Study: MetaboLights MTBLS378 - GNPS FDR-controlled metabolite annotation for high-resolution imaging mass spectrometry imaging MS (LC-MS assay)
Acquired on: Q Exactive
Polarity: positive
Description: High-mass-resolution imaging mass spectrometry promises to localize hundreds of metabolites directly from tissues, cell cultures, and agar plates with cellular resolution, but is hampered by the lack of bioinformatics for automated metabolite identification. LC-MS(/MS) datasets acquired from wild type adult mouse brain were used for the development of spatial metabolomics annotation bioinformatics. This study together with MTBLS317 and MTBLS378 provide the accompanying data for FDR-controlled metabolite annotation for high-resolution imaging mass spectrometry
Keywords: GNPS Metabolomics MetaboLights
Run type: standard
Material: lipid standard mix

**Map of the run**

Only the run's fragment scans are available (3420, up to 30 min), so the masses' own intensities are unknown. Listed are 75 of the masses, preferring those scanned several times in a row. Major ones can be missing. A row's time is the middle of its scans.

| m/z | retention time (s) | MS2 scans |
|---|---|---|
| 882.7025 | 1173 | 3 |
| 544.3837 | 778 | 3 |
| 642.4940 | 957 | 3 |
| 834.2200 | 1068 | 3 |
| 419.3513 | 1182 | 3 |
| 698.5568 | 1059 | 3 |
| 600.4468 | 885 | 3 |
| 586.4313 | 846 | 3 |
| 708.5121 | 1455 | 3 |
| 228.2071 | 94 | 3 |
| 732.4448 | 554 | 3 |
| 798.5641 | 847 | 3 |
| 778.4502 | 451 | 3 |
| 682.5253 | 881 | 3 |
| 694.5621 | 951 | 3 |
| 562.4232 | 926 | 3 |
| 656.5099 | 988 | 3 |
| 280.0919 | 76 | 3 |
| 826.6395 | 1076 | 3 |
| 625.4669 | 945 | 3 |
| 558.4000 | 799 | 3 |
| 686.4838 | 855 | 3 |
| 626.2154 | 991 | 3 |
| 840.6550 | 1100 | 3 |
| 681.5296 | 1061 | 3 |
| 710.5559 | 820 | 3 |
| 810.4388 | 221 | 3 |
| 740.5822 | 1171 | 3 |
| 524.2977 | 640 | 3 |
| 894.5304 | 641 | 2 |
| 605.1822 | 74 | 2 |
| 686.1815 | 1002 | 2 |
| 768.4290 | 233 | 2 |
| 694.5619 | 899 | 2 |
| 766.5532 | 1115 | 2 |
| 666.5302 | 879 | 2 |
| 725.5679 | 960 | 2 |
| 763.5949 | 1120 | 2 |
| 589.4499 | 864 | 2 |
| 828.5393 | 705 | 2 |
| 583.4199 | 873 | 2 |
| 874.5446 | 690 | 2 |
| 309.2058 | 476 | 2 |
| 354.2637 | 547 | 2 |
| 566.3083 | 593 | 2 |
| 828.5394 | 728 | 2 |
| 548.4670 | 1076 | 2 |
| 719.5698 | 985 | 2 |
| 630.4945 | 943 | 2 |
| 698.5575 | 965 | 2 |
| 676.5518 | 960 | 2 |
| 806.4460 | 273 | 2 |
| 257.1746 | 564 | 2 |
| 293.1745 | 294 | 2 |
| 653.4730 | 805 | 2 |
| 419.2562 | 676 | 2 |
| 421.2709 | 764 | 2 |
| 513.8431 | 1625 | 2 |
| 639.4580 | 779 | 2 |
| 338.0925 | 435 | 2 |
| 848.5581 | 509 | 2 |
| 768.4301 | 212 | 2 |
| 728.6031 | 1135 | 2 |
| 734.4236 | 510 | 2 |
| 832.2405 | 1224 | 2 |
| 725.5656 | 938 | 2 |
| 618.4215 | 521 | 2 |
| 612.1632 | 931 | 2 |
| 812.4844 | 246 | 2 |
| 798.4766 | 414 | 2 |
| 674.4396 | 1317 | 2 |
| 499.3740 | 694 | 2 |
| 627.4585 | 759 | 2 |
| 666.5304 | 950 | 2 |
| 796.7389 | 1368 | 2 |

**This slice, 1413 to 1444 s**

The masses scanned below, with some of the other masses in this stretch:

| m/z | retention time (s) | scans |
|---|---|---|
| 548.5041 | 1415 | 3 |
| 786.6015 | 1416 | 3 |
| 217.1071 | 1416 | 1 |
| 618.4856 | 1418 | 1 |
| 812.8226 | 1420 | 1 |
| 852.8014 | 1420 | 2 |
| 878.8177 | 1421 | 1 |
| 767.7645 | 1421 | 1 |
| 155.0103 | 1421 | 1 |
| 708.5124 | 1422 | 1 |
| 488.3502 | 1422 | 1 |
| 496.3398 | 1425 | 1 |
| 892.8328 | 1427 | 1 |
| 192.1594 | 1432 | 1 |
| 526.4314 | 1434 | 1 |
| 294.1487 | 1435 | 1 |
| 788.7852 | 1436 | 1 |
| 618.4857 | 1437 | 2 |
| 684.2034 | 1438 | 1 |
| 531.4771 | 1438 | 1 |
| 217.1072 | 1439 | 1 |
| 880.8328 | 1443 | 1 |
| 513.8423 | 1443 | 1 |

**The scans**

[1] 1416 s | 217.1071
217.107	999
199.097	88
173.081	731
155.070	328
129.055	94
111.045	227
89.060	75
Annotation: Best ion formula, uncertain: C10H17O5+. This scan alone may not settle the call. Estimated probability 0.80.
Structure candidates for C10H16O5 [M+H]+, most likely first:
  0.45 Lactone G (AA-DEG), O=C1CCCCC(=O)OCCOCCO1
  0.55 other
Annotated peaks:
  89.060: C4H9O2+
  111.045: C6H7O2+
  129.055: C6H9O3+ (loss of C4H8O2)
  155.070: C8H11O3+ (loss of C2H6O2)
  173.081: C8H13O4+ (loss of C2H4O)
  199.097: C10H15O4+ (loss of H2O)
  217.107: C10H17O5+ (precursor)

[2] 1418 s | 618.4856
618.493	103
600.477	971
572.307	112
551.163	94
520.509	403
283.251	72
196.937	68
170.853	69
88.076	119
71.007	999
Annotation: Best ion formula, uncertain: C34H69NO6P+. This scan alone may not settle the call. Estimated probability 0.70.
Annotated peaks:
  88.076: C4H10NO+
  520.509: C34H66NO2+ (loss of H3PO4)
  600.477: C34H67NO5P+ (loss of H2O)
  618.493: C34H69NO6P+ (precursor)

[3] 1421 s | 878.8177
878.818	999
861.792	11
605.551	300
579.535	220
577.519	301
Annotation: triacylglycerol; TG 52:1; C55H104O6; [M+NH4]+.
Annotated peaks:
  577.519: C37H69O4+
  579.535: C37H71O4+
  605.551: C39H73O4+
  878.818: C55H108NO6+ (precursor)

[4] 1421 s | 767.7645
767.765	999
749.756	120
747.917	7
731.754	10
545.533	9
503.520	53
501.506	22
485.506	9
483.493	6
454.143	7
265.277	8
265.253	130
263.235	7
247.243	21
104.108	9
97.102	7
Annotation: Fragments with one fitting formula: 104.108 C5H14NO+, 97.102 C7H13+. No confident formula. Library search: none.

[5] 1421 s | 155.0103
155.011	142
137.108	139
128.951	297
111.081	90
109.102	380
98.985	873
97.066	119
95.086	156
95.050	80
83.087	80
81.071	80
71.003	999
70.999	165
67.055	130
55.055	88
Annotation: Best ion formula, uncertain: C3H8O5P+. This scan alone may not settle the call. Much of the strong signal is not assigned to this ion.

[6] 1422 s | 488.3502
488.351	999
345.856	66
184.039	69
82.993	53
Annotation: Best ion formula, uncertain: C26H51NO5P+. This scan alone may not settle the call.

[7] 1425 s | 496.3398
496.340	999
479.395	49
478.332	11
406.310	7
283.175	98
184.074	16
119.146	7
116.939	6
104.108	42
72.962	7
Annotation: Best ion formula, uncertain: C24H51NO7P+. This scan alone may not settle the call.

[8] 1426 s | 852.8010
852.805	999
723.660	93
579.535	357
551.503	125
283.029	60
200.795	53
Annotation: triacylglycerol; TG 50:0; C53H102O6; [M+NH4]+. Sum composition; the individual chains are not resolved.
Annotated peaks:
  551.503: C35H67O4+
  579.535: C37H71O4+
  852.805: C53H106NO6+ (precursor)

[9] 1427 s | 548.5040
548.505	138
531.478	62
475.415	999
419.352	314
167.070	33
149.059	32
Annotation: [M+NH4]+ of C35H62O3; probably Irganox 1076, CCCCCCCCCCCCCCCCCCOC(=O)CCc1cc(C(C)(C)C)c(O)c(C(C)(C)C)c1 or a near isomer. Estimated probability 0.76. Likely class: Fatty Acyls.
Annotated peaks:
  419.352: C27H47O3+
  475.415: C31H55O3+ (loss of C4H11N)
  531.478: C35H63O3+ (loss of NH3)
  548.505: C35H66NO3+ (precursor)

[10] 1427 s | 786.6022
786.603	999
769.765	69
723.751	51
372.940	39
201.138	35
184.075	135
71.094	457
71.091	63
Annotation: Best ion formula, uncertain: C44H85NO8P+. This scan alone may not settle the call.

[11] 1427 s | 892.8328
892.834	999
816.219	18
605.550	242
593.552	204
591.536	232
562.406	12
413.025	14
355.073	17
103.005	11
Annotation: triacylglycerol; TG 53:1; C56H106O6; [M+NH4]+. Sum composition; the individual chains are not resolved.
Annotated peaks:
  591.536: C38H71O4+
  593.552: C38H73O4+
  605.550: C39H73O4+
  892.834: C56H110NO6+ (precursor)

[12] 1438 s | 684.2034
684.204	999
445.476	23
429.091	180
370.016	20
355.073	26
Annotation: Likely siloxane background ion. This scan alone may not settle the call. Estimated probability 0.93.

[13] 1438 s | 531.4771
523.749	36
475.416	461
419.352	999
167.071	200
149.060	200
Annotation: [M+H]+ of C35H62O3; probably Irganox 1076, CCCCCCCCCCCCCCCCCCOC(=O)CCc1cc(C(C)(C)C)c(O)c(C(C)(C)C)c1 or a near isomer. Estimated probability 0.88. Likely class: Fatty Acyls.
Structure candidates for C35H62O3 [M+H]+, most likely first:
  0.37 Irganox 1076, CCCCCCCCCCCCCCCCCCOC(=O)CCc1cc(C(C)(C)C)c(O)c(C(C)(C)C)c1
  0.63 other
Annotated peaks:
  149.060: C9H9O2+
  167.071: C9H11O3+
  419.352: C27H47O3+
  475.416: C31H55O3+ (loss of C4H8)

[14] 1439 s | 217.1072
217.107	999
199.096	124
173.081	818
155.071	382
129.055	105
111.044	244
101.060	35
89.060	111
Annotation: [M+H]+ of C10H16O5; best candidate, uncertain: Lactone G (AA-DEG), O=C1CCCCC(=O)OCCOCCO1. This scan alone may not settle the call. Estimated probability 0.51.
Structure candidates for C10H16O5 [M+H]+, most likely first:
  0.51 Lactone G (AA-DEG), O=C1CCCCC(=O)OCCOCCO1
  0.49 other
Annotated peaks:
  89.060: C4H9O2+
  101.060: C5H9O2+
  111.044: C6H7O2+
  129.055: C6H9O3+ (loss of C4H8O2)
  155.071: C8H11O3+ (loss of C2H6O2)
  173.081: C8H13O4+ (loss of C2H4O)
  199.096: C10H15O4+ (loss of H2O)
  217.107: C10H17O5+ (precursor)

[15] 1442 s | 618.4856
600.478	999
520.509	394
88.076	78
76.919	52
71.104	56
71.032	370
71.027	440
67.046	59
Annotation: A weak lead: CerP 34:1;O2, C34H68NO6P, [M+H]+. This scan alone may not settle the call. Estimated probability 0.51.
Annotated peaks:
  88.076: C4H10NO+
  520.509: C34H66NO2+ (loss of H3PO4)
  600.478: C34H67NO5P+ (loss of H2O)

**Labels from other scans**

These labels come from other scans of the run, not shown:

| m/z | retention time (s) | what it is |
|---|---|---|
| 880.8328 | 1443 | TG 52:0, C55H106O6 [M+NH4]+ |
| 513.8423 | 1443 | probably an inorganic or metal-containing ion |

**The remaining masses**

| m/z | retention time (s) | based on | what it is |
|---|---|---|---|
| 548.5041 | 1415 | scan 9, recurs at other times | likely Irganox 1076 or an isomer, C35H62O3 [M+NH4]+, usually a lab contaminant (perhaps background, or a peak's tail) |
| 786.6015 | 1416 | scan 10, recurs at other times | tentatively C44H85NO8P+ (perhaps background, or a peak's tail) |
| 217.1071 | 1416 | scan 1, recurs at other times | tentatively C10H17O5+ (perhaps background, or a peak's tail) |
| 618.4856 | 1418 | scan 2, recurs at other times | tentatively C34H69NO6P+ (perhaps background, or a peak's tail) |
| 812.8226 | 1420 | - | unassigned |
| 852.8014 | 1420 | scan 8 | TG 50:0, C53H102O6 [M+NH4]+ |
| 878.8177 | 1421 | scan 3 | TG 52:1, C55H104O6 [M+NH4]+ |
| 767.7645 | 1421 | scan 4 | unassigned |
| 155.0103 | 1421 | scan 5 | tentatively C3H8O5P+ (the spectrum may be mixed) |
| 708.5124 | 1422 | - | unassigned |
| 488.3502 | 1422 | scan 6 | tentatively C26H51NO5P+ |
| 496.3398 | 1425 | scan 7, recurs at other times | tentatively C24H51NO7P+ (perhaps background, or a peak's tail) |
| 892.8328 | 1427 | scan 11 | TG 53:1, C56H106O6 [M+NH4]+ |
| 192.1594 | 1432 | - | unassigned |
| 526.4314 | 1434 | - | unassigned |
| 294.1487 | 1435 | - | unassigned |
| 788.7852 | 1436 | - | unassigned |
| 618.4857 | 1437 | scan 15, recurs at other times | tentatively CerP 34:1;O2, C34H68NO6P [M+H]+ (perhaps background, or a peak's tail) |
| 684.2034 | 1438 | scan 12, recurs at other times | probably a siloxane background ion (perhaps background, or a peak's tail) |
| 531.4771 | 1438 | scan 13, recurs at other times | likely Irganox 1076 or an isomer, C35H62O3 [M+H]+, usually a lab contaminant (perhaps background, or a peak's tail) |
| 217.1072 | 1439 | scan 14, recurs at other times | tentatively Lactone G (AA-DEG), C10H16O5 [M+H]+, usually a lab contaminant (perhaps background, or a peak's tail) |